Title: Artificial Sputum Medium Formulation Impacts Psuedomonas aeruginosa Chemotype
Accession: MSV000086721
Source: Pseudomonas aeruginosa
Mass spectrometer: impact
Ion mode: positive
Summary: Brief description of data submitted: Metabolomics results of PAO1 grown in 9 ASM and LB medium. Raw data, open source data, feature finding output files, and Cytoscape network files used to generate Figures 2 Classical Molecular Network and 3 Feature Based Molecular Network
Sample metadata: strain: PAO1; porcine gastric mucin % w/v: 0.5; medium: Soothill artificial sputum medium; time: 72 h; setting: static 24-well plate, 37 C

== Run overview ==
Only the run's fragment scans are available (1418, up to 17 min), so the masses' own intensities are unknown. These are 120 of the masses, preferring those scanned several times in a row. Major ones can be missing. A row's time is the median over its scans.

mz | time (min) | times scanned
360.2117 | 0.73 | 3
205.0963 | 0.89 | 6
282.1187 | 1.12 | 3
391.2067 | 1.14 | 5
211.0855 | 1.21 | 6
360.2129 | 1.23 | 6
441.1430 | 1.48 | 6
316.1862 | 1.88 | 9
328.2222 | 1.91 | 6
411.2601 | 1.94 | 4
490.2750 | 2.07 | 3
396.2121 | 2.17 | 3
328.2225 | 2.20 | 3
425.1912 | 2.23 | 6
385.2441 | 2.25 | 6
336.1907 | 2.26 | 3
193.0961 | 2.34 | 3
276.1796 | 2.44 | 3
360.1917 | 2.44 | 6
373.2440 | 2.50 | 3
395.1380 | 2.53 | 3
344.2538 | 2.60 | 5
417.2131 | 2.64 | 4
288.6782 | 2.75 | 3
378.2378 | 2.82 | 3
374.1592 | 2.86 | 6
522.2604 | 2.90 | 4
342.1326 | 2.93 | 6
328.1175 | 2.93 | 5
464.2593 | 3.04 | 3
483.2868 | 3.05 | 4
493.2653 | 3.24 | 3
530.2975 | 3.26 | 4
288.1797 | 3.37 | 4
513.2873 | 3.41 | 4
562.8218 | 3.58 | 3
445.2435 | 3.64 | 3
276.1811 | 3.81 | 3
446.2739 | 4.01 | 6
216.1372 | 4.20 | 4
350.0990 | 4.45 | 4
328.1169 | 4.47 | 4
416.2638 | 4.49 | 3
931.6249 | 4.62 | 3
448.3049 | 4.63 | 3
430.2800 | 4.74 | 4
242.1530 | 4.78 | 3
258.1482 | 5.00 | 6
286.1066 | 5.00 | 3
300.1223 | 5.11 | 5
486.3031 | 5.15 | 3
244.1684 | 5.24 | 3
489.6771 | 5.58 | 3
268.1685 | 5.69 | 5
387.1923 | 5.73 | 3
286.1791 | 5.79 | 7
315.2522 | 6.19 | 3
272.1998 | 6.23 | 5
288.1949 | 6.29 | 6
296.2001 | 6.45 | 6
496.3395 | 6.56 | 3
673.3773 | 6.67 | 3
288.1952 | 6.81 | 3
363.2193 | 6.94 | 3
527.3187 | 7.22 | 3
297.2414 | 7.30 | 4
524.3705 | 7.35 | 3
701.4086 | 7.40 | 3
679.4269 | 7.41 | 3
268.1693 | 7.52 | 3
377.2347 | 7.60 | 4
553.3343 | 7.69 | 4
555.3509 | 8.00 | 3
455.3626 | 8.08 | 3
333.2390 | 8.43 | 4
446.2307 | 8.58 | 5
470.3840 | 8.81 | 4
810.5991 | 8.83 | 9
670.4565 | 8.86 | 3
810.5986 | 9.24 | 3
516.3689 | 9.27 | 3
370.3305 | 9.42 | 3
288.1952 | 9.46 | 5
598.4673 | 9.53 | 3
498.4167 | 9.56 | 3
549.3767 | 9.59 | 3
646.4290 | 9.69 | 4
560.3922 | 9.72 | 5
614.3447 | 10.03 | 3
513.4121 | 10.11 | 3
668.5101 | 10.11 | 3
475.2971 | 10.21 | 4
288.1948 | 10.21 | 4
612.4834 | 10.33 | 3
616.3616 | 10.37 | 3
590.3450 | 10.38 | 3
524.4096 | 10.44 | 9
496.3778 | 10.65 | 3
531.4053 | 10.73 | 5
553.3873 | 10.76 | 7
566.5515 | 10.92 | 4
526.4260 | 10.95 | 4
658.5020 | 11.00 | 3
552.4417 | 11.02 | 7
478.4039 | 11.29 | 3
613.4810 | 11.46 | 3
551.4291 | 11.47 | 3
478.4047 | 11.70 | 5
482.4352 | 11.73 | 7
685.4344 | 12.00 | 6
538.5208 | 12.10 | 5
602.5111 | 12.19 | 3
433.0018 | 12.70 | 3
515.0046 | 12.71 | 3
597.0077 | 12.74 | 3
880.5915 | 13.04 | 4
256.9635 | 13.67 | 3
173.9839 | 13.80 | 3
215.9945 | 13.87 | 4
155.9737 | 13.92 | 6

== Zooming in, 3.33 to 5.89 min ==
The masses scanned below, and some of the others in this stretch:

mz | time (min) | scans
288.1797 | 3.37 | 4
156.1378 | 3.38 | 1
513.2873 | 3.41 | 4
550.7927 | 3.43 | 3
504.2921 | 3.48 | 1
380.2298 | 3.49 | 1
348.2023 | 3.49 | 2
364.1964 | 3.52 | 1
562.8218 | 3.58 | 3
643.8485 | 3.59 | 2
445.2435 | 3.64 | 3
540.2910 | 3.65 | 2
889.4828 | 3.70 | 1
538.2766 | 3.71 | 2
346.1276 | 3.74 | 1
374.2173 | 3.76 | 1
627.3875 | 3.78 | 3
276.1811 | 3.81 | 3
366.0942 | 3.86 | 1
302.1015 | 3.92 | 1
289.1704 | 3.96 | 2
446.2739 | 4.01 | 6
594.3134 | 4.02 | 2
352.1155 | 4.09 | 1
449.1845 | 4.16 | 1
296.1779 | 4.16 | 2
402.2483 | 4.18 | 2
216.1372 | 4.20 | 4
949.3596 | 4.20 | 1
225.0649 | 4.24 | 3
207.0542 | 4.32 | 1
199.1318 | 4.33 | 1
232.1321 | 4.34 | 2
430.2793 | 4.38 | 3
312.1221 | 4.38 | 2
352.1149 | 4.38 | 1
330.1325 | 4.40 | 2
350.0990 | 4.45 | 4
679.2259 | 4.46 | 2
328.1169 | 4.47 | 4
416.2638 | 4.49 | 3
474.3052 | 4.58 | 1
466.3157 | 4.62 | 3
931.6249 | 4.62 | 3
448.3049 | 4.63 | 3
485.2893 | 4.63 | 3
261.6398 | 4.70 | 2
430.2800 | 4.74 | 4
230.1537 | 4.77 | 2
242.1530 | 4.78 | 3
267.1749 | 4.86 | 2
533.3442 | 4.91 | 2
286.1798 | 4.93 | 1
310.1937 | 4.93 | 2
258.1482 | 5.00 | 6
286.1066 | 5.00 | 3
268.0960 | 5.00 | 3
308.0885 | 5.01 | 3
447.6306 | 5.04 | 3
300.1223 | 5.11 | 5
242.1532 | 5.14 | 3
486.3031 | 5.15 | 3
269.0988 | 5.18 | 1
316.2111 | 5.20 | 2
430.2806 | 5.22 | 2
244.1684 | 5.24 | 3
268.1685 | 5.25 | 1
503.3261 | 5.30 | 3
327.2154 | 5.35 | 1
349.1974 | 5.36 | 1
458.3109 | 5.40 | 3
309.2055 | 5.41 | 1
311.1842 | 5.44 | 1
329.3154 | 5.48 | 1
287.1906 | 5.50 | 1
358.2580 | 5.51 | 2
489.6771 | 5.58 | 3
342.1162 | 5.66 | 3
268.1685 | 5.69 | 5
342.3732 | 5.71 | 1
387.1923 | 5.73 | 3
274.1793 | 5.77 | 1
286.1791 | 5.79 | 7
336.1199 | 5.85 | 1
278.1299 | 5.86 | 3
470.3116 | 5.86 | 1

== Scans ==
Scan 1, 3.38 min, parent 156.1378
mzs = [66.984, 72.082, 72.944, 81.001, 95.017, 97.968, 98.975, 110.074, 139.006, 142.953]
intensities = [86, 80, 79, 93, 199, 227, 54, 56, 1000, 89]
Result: Tentative composition C9H18NO+. Much of the strong signal is not assigned to this ion.

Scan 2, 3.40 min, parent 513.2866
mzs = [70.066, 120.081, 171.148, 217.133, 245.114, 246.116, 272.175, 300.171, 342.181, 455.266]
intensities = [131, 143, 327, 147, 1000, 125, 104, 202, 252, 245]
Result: Small ions: 120.081 C8H10N+, 70.066 C4H8N+. Formula: undetermined. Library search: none.

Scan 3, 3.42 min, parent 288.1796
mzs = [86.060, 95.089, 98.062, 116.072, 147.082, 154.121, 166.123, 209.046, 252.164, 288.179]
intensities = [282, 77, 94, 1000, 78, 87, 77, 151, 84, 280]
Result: Ion formula C14H26NO5+; adduct and structure open. This scan alone may not settle the call.

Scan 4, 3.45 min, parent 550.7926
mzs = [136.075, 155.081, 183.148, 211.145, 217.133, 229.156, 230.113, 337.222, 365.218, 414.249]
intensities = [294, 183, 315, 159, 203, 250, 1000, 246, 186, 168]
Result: Formula: undetermined. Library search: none.

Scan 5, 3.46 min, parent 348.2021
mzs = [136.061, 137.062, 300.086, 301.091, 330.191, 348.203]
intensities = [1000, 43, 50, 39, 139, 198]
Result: Ion C17H26N5O3+, likely [M+H]+ of C17H25N5O3; structure open. Estimated probability 0.80. Class: Imidazopyrimidines.
Peaks:
m/z 348.203 C17H26N5O3+ (precursor)
m/z 330.191 C17H24N5O2+
m/z 136.061 C5H6N5+

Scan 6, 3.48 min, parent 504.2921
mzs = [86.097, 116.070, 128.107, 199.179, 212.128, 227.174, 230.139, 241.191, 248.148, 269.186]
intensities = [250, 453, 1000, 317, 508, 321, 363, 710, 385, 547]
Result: Small ions: 116.070 C5H10NO2+, 86.097 C5H12N+. Formula: undetermined. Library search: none.

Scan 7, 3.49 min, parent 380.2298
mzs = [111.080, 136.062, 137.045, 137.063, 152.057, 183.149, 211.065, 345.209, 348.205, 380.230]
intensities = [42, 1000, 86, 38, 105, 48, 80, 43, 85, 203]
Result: Ranked ion formulas (unconfirmed): C23H30N3O2+, score 0.20. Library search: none.

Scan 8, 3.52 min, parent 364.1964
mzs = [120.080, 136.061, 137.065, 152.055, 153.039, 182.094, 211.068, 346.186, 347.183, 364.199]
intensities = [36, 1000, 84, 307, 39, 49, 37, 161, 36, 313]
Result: Tentative composition C17H26N5O4+. Estimated probability 0.79.
Peaks:
m/z 364.199 C17H26N5O4+ (precursor)
m/z 346.186 C17H24N5O3+
m/z 152.055 C5H6N5O+
m/z 136.061 C5H6N5+

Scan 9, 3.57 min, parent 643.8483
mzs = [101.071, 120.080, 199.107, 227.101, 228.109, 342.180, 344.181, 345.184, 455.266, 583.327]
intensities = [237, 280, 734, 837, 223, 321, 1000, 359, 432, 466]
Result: Small ions: 120.080 C8H10N+, 101.071 C4H9N2O+. Formula: undetermined. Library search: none.

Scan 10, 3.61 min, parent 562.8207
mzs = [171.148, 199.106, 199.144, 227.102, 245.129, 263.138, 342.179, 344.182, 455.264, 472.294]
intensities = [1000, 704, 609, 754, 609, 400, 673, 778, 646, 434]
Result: Formula: undetermined. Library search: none.

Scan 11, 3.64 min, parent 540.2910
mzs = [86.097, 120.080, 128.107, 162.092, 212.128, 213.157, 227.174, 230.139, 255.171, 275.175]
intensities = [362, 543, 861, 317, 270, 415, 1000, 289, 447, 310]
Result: Small ions: 120.080 C8H10N+, 86.097 C5H12N+. Formula: undetermined. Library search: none.

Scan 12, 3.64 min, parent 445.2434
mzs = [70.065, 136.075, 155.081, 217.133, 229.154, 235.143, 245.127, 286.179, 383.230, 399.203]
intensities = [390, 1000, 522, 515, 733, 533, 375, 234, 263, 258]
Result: Losses from the precursor: C2H6O to 399.203. Small ions: 70.065 C4H8N+. Ranked ion formulas (unconfirmed): C23H33N4O5+, score 0.13. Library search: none.

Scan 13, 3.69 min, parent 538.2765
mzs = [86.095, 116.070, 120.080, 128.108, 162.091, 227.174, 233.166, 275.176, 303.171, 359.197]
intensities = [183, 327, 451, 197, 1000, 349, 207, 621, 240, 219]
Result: Tentative composition C26H40N3O9+. Estimated probability 0.59.
Peaks:
m/z 303.171 C17H23N2O3+
m/z 275.176 C16H23N2O2+
m/z 233.166 C14H21N2O+
m/z 227.174 C12H23N2O2+
m/z 162.091 C10H12NO+
m/z 128.108 C7H14NO+
m/z 120.080 C8H10N+
m/z 116.070 C5H10NO2+
m/z 86.095 C5H12N+
Chance of each structure for C26H39N3O9 [M+H]+:
CC(C)CC(NC(=O)C(Cc1ccccc1)NCC(=O)C(O)C(O)C(O)CO)C(=O)N1CCCC1C(=O)O (in silico), p=0.12
none of these, p=0.88

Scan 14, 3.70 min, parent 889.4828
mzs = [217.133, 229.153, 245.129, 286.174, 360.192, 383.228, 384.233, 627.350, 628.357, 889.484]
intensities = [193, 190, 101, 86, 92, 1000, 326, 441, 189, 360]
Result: [M+H]+ of C46H64N8O10; a weak lead is CCC(C)C(NC(=O)C1CCCN1C(=O)CNC(=O)C1CCCN1C(=O)C(Cc1ccccc1)NC(=O)C1CCCN1C(=O)C(Cc1ccc(O)cc1)NC(=O)C(N)C(C)C)C(=O)O or something close to it. Estimated probability 0.51. Class: Carboxylic acids and derivatives.
Peaks:
m/z 889.484 C46H65N8O10+ (precursor)
m/z 229.153 C11H21N2O3+
m/z 217.133 C13H17N2O+
Chance of each structure for C46H64N8O10 [M+H]+:
CCC(C)C(NC(=O)C1CCCN1C(=O)CNC(=O)C1CCCN1C(=O)C(Cc1ccccc1)NC(=O)C1CCCN1C(=O)C(Cc1ccc(O)cc1)NC(=O)C(N)C(C)C)C(=O)O, p=0.38
none of these, p=0.62

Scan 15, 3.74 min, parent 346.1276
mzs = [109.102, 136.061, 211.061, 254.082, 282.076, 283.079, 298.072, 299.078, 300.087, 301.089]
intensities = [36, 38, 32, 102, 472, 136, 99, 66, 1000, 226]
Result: Ion C18H20NO6+, likely [M+H]+ of C18H19NO6; structure open. Estimated probability 0.83.
Peaks:
m/z 300.087 C16H14NO5+
m/z 298.072 C16H12NO5+
m/z 282.076 C16H12NO4+
m/z 254.082 C15H12NO3+

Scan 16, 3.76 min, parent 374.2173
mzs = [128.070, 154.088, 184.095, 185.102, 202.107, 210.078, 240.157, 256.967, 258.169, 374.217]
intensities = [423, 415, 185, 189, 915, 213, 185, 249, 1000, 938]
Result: Formula: undetermined. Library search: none.

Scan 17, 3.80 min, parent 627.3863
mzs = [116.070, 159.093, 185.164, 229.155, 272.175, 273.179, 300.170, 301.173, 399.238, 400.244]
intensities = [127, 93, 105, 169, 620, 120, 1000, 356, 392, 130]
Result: Ion C33H51N6O6+, likely [M+H]+ of C33H50N6O6; structure open. Estimated probability 0.93. Class: Polypeptides.
Peaks:
m/z 399.238 C22H31N4O3+
m/z 300.170 C17H22N3O2+
m/z 272.175 C16H22N3O+
m/z 229.155 C11H21N2O3+
m/z 185.164 C10H21N2O+
m/z 116.070 C5H10NO2+

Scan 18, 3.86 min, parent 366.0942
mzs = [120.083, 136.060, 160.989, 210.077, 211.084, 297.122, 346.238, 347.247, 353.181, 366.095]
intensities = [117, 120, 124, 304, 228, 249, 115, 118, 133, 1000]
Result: Formula: undetermined. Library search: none.

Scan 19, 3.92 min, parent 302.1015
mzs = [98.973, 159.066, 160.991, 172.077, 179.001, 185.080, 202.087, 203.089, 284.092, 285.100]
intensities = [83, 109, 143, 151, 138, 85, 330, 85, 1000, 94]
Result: Ion C16H16NO5+, likely [M+H]+ of C16H15NO5; structure open. Estimated probability 0.73.
Peaks:
m/z 284.092 C16H14NO4+
m/z 202.087 C12H12NO2+

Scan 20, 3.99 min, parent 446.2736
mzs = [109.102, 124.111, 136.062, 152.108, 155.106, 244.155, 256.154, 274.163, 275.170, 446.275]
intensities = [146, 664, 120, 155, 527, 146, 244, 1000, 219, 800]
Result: Ranked ion formulas (unconfirmed): C22H40NO8+, score 0.83. The first would be C22H39NO8 as [M+H]+. Under C22H40NO8+: fragment formulas: 274.163 C13H24NO5+, 256.154 C13H22NO4+, 244.155 C12H22NO4+, 155.106 C9H15O2+, 124.111 C8H14N+, 109.102 C8H13+. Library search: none.

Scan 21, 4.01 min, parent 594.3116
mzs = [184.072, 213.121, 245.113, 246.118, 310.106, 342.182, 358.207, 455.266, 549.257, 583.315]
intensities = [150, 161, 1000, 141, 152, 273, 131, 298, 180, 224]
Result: Formula: undetermined. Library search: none.

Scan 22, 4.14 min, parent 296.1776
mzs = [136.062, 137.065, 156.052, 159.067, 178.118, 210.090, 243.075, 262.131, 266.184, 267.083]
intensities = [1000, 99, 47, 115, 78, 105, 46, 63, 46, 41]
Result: Ranked ion formulas (unconfirmed): C15H26N3OS+, score 0.13. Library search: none.

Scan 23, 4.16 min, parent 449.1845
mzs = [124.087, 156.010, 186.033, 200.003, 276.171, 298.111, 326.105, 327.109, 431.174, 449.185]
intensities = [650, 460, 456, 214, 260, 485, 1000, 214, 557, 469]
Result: Ion C21H29N4O5S+, likely [M+H]+ of C21H28N4O5S; structure open. Estimated probability 0.91. Class: Benzene and substituted derivatives.
Peaks:
m/z 449.185 C21H29N4O5S+ (precursor)
m/z 431.174 C21H27N4O4S+
m/z 326.105 C15H20NO5S+
m/z 298.111 C14H20NO4S+
m/z 156.010 C6H6NO2S+
m/z 124.087 C6H10N3+
Chance of each structure for C21H28N4O5S [M+H]+:
Cc1cc(C)nc(NS(=O)(=O)c2ccc(NC(=O)CCCCCCCC(=O)O)cc2)n1 (in silico), p=0.20
none of these, p=0.80

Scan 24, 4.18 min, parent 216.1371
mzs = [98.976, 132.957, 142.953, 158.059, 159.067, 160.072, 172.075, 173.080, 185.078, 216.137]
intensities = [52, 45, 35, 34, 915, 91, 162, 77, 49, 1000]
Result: [M+H]+ of C14H17NO; best candidate, uncertain: Pseudane V, CCCCCc1cc(=O)c2ccccc2[nH]1. This scan alone may not settle the call. Estimated probability 0.55.
Peaks:
m/z 216.137 C14H18NO+ (precursor)
m/z 172.075 C11H10NO+
Chance of each structure for C14H17NO [M+H]+:
Pseudane V, CCCCCc1cc(=O)c2ccccc2[nH]1, p=0.55
2-isopentylquinoline-4-one, CC(C)CCc1cc(=O)c2ccccc2[nH]1, p=0.07
none of these, p=0.38

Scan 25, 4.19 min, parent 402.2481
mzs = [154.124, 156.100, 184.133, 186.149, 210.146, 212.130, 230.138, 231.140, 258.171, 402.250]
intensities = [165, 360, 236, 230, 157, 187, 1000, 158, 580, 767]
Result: Ranked ion formulas (unconfirmed): C20H36NO7+, score 0.54. Under C20H36NO7+: peaks explained: 258.171 C13H24NO4+, 230.138 C11H20NO4+, 210.146 C12H20NO2+, 186.149 C10H20NO2+, 184.133 C10H18NO2+, 156.100 C8H14NO2+. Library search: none.

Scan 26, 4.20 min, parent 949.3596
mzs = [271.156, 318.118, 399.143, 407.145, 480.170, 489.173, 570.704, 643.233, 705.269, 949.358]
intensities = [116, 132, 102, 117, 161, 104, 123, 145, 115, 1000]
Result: Formula: undetermined. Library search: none.

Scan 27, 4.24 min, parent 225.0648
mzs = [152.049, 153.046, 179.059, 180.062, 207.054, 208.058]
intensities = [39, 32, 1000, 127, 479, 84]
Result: Putatively phenazine-1-carboxylic acid (C13H8N2O2, [M+H]+): O=C(O)c1cccc2nc3ccccc3nc12.
Peaks:
m/z 207.054 C13H7N2O+
m/z 179.059 C12H7N2+
m/z 152.049 C11H6N+

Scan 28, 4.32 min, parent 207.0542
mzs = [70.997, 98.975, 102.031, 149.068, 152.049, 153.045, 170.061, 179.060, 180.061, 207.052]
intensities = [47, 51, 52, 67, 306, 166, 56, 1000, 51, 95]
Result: Comes out with scan 27, and the two masses fit one molecule, C13H8N2O2, as [M+H]+ there and [M+H-H2O]+ here. [M+H-H2O]+ of C13H8N2O2; best candidate, uncertain: phenazine-1-carboxylic acid, O=C(O)c1cccc2nc3ccccc3nc12. Estimated probability 0.63. Class: Diazanaphthalenes. This scan alone may not settle the call.
Peaks:
m/z 179.060 C12H7N2+
m/z 152.049 C11H6N+
Chance of each structure for C13H8N2O2 [M+H-H2O]+:
phenazine-1-carboxylic acid, O=C(O)c1cccc2nc3ccccc3nc12, p=0.63
phenazin-1-yl formate, O=COc1cccc2nc3ccccc3nc12, p=0.09
none of these, p=0.28

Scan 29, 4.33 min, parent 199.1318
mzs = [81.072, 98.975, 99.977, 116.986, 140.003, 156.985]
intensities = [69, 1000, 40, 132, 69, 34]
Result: Tentative composition C11H19O3+. This spectrum alone may not be enough to confirm it. Much of the strong signal is not assigned to this ion.

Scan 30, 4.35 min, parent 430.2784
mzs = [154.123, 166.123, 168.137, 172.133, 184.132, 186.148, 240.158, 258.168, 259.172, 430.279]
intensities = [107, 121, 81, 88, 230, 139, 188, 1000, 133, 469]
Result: Ranked ion formulas (unconfirmed): C22H40NO7+, score 0.66. Under C22H40NO7+: assigned ions: 258.168 C13H24NO4+, 240.158 C13H22NO3+, 186.148 C10H20NO2+, 184.132 C10H18NO2+, 172.133 C9H18NO2+, 168.137 C10H18NO+, 166.123 C10H16NO+, 154.123 C9H16NO+. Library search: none.

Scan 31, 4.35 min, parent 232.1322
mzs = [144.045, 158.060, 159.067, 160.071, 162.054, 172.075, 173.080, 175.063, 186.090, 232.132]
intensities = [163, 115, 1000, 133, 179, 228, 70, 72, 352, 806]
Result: [M+H]+ of C14H17NO2; best candidate, uncertain: 1-hydroxy-2-pentylquinolin-4-one, CCCCCc1cc(=O)c2ccccc2n1O. Estimated probability 0.59. Class: Quinolines and derivatives.
Peaks:
m/z 232.132 C14H18NO2+ (precursor)
m/z 186.090 C12H12NO+
m/z 172.075 C11H10NO+
m/z 162.054 C9H8NO2+
m/z 158.060 C10H8NO+
m/z 144.045 C9H6NO+
Chance of each structure for C14H17NO2 [M+H]+:
1-hydroxy-2-pentylquinolin-4-one, CCCCCc1cc(=O)c2ccccc2n1O, p=0.59
none of these, p=0.41

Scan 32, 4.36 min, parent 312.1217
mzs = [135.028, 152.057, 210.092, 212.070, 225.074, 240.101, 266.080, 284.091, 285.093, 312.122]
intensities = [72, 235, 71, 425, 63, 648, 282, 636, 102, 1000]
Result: Ion C18H18NO4+, likely [M+H]+ of C18H17NO4; structure open. Estimated probability 0.81.
Peaks:
m/z 312.122 C18H18NO4+ (precursor)
m/z 284.091 C16H14NO4+
m/z 266.080 C16H12NO3+
m/z 240.101 C15H14NO2+
m/z 212.070 C13H10NO2+
m/z 210.092 C14H12NO+
Chance of each structure for C18H17NO4 [M+H]+:
CCOC(=O)c1oc2c(c1C)c(=O)n1c3c(cccc23)CCC1 (in silico), p=0.10
none of these, p=0.90

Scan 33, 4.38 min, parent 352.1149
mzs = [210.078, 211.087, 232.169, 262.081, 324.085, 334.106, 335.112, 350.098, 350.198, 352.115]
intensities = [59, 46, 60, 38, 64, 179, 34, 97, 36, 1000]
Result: Tentative composition C18H19NNaO5+. This scan alone may not settle the call.

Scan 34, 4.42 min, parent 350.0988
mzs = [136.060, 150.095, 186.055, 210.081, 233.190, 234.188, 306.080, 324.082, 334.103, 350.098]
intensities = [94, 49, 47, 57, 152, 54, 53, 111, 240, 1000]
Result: Tentative composition C18H17NNaO5+. This scan alone may not settle the call.

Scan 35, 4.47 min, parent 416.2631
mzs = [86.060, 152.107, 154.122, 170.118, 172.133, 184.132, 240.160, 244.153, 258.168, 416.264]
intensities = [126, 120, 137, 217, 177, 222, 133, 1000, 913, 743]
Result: Ranked ion formulas (unconfirmed): C21H38NO7+, score 0.66. Under C21H38NO7+: fragment formulas: 258.168 C13H24NO4+, 244.153 C12H22NO4+, 240.160 C13H22NO3+, 184.132 C10H18NO2+, 172.133 C9H18NO2+, 170.118 C9H16NO2+, 154.122 C9H16NO+, 152.107 C9H14NO+. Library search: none.

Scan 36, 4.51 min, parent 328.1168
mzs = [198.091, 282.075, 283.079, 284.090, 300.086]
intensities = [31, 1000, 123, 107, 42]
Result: Ion C18H18NO5+, likely [M+H]+ of C18H17NO5; structure open. Estimated probability 0.73.
Peaks:
m/z 300.086 C16H14NO5+
m/z 284.090 C16H14NO4+
m/z 282.075 C16H12NO4+

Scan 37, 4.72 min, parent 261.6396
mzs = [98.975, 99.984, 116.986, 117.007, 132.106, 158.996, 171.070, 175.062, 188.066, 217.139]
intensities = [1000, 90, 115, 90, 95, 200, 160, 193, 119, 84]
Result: Likely inorganic or metal-containing ion. This scan alone may not settle the call. Estimated probability 0.78.

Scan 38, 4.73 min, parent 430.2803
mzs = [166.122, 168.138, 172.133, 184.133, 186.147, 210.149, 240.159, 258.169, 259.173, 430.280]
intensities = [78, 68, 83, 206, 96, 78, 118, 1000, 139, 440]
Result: Tentative composition C23H36N5O3+. This scan alone may not settle the call. Estimated probability 0.61.
Peaks:
m/z 430.280 C23H36N5O3+ (precursor)
m/z 258.169 C14H20N5+
m/z 240.159 C13H22NO3+
m/z 210.149 C12H20NO2+
m/z 186.147 C10H20NO2+
m/z 184.133 C10H18NO2+
m/z 172.133 C9H18NO2+
m/z 168.138 C10H18NO+
m/z 166.122 C10H16NO+

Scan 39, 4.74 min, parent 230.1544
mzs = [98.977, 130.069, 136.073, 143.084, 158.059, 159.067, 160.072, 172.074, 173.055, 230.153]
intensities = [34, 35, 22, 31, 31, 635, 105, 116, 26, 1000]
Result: Ion C15H20NO+, likely [M+H]+ of C15H19NO; structure open. Estimated probability 0.87. Class: Quinolines and derivatives. This scan alone may not settle the call.
Peaks:
m/z 230.153 C15H20NO+ (precursor)
m/z 172.074 C11H10NO+
m/z 158.059 C10H8NO+
m/z 143.084 C11H11+
Chance of each structure for C15H19NO [M+H]+:
2-hexyl-1H-quinolin-4-one, CCCCCCc1cc(=O)c2ccccc2[nH]1 (in silico), p=0.15
2-(2,3-dimethylbutyl)quinoline-4-one, CC(C)C(C)Cc1cc(=O)c2ccccc2[nH]1, p=0.06
none of these, p=0.79

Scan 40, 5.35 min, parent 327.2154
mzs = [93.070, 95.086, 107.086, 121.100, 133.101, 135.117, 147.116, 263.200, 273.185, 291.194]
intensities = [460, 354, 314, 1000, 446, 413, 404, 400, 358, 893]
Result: Ion C18H31O5+, likely [M+H]+ of C18H30O5; structure open. Estimated probability 0.83.
Peaks:
m/z 291.194 C18H27O3+
m/z 273.185 C18H25O2+
m/z 263.200 C17H27O2+
m/z 147.116 C11H15+
m/z 135.117 C10H15+
m/z 133.101 C10H13+
m/z 121.100 C9H13+
m/z 107.086 C8H11+
m/z 95.086 C7H11+
m/z 93.070 C7H9+

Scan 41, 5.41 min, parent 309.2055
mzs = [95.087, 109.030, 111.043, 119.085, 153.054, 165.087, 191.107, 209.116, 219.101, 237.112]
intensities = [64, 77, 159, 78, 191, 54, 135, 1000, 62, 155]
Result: Tentative composition C18H29O4+. This scan alone may not settle the call. Estimated probability 0.85.
Peaks:
m/z 237.112 C13H17O4+
m/z 209.116 C12H17O3+
m/z 191.107 C12H15O2+
m/z 153.054 C8H9O3+
m/z 119.085 C9H11+
m/z 111.043 C6H7O2+

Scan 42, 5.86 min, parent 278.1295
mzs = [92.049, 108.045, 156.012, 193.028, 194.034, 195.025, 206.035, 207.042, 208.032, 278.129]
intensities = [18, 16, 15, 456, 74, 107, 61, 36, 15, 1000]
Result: Ion C16H21ClNO+, likely [M+H]+ of C16H20ClNO; structure open. Estimated probability 0.99. Class: Quinolines and derivatives.
Peaks:
m/z 278.129 C16H21ClNO+ (precursor)
m/z 206.035 C11H9ClNO+

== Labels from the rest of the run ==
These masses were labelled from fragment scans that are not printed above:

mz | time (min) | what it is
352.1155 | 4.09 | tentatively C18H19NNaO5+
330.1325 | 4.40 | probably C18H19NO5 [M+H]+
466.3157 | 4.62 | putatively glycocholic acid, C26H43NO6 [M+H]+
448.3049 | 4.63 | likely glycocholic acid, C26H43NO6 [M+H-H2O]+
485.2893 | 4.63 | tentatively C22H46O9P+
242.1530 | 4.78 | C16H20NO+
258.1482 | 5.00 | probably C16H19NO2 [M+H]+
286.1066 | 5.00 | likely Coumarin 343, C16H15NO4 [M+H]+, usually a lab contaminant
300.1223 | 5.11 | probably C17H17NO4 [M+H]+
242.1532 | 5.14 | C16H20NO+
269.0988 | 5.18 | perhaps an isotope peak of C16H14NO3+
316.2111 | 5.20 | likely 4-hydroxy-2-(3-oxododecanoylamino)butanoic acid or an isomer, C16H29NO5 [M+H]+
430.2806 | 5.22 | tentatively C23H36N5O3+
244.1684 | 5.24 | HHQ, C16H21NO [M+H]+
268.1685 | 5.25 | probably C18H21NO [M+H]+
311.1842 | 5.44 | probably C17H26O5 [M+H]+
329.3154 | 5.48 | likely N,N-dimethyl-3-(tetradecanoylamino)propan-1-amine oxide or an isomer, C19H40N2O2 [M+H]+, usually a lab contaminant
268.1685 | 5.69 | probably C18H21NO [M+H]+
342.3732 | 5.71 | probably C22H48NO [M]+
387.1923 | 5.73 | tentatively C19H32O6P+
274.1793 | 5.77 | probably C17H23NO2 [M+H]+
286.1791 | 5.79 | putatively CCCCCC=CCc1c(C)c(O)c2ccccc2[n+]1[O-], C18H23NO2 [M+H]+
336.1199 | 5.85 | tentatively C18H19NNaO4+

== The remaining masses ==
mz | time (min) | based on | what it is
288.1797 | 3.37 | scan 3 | probably C14H26NO5+
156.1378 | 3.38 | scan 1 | tentatively C9H18NO+ (the spectrum may be mixed)
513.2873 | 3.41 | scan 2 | unknown
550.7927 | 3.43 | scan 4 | unknown
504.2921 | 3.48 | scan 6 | unknown
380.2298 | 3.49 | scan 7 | unknown
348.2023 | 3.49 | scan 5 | probably C17H25N5O3 [M+H]+
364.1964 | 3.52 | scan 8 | tentatively C17H26N5O4+
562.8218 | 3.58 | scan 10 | unknown
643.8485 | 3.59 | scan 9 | unknown
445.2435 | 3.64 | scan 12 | unknown
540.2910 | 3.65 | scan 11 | unknown
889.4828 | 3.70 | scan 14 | tentatively CCC(C)C(NC(=O)C1CCCN1C(=O)CNC(=O)C1CCCN1C(=O)C(Cc1ccccc1)NC(=O)C1CCCN1C(=O)C(Cc1ccc(O)cc1)NC(=O)C(N)C(C)C)C(=O)O or an isomer, C46H64N8O10 [M+H]+
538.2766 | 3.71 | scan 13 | tentatively C26H40N3O9+
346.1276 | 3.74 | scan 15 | probably C18H19NO6 [M+H]+
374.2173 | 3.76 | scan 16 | unknown
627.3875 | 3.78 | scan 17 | probably C33H50N6O6 [M+H]+
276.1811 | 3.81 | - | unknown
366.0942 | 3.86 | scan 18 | unknown
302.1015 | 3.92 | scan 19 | probably C16H15NO5 [M+H]+
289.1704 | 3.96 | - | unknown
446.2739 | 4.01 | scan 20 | unknown
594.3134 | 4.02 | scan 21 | unknown
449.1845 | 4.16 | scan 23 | probably C21H28N4O5S [M+H]+
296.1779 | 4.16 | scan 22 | unknown
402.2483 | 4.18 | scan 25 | unknown
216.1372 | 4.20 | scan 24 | tentatively Pseudane V, C14H17NO [M+H]+
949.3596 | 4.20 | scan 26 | unknown
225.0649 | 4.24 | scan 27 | putatively phenazine-1-carboxylic acid, C13H8N2O2 [M+H]+
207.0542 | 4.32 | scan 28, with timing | probably [M+H-H2O]+ of the molecule that gives 225.0649 (putatively phenazine-1-carboxylic acid)
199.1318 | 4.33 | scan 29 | tentatively C11H19O3+ (the spectrum may be mixed)
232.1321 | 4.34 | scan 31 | tentatively 1-hydroxy-2-pentylquinolin-4-one, C14H17NO2 [M+H]+
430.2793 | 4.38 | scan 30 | unknown
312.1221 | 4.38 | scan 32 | probably C18H17NO4 [M+H]+
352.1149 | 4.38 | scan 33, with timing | probably [M+Na]+ of the molecule that gives 330.1325 (C18H19NO5)
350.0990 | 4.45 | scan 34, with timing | probably [M+Na]+ of the molecule that gives 328.1169 (C18H17NO5)
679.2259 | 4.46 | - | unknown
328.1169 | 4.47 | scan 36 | probably C18H17NO5 [M+H]+
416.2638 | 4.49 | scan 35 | unknown
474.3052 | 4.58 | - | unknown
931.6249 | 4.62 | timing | probably [2M+H]+ of the molecule that gives 466.3157 (putatively glycocholic acid)
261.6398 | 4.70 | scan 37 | probably an inorganic or metal-containing ion
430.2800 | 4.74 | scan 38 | tentatively C23H36N5O3+
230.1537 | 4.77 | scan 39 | probably C15H19NO [M+H]+
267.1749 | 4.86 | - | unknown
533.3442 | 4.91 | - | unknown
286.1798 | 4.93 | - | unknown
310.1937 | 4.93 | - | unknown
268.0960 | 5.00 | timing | probably [M+H-H2O]+ of the molecule that gives 286.1066 (likely Coumarin 343), usually a lab contaminant
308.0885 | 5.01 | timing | probably [M+Na]+ of the molecule that gives 286.1066 (likely Coumarin 343), usually a lab contaminant
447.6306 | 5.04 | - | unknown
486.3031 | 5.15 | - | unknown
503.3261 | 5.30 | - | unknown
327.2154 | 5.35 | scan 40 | probably C18H30O5 [M+H]+
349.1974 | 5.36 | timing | probably [M+Na]+ of the molecule that gives 327.2154 (C18H30O5)
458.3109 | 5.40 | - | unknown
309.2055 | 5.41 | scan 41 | tentatively C18H29O4+
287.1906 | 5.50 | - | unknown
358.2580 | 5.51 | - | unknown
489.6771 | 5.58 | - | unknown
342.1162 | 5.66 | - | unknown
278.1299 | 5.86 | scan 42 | probably C16H20ClNO [M+H]+
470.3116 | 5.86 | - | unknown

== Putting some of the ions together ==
- At 4.24 min, 2 masses probably come from one molecule, putatively phenazine-1-carboxylic acid (C13H8N2O2): 225.0649 [M+H]+ and 207.0542 [M+H-H2O]+.
- At 4.40 min, 2 masses probably come from one molecule, C18H19NO5: 330.1325 [M+H]+ and 352.1149 [M+Na]+.
- At 4.47 min, 2 masses probably come from one molecule, C18H17NO5: 328.1169 [M+H]+ and 350.0990 [M+Na]+.
- At 4.62 min, 2 masses probably come from one molecule, putatively glycocholic acid (C26H43NO6): 466.3157 [M+H]+ and 931.6249 [2M+H]+.
- At 5.00 min, 3 masses probably come from one molecule, likely Coumarin 343 (C16H15NO4), usually a lab contaminant: 286.1066 [M+H]+, 308.0885 [M+Na]+ and 268.0960 [M+H-H2O]+.
- At 5.35 min, 2 masses probably come from one molecule, C18H30O5: 327.2154 [M+H]+ and 349.1974 [M+Na]+.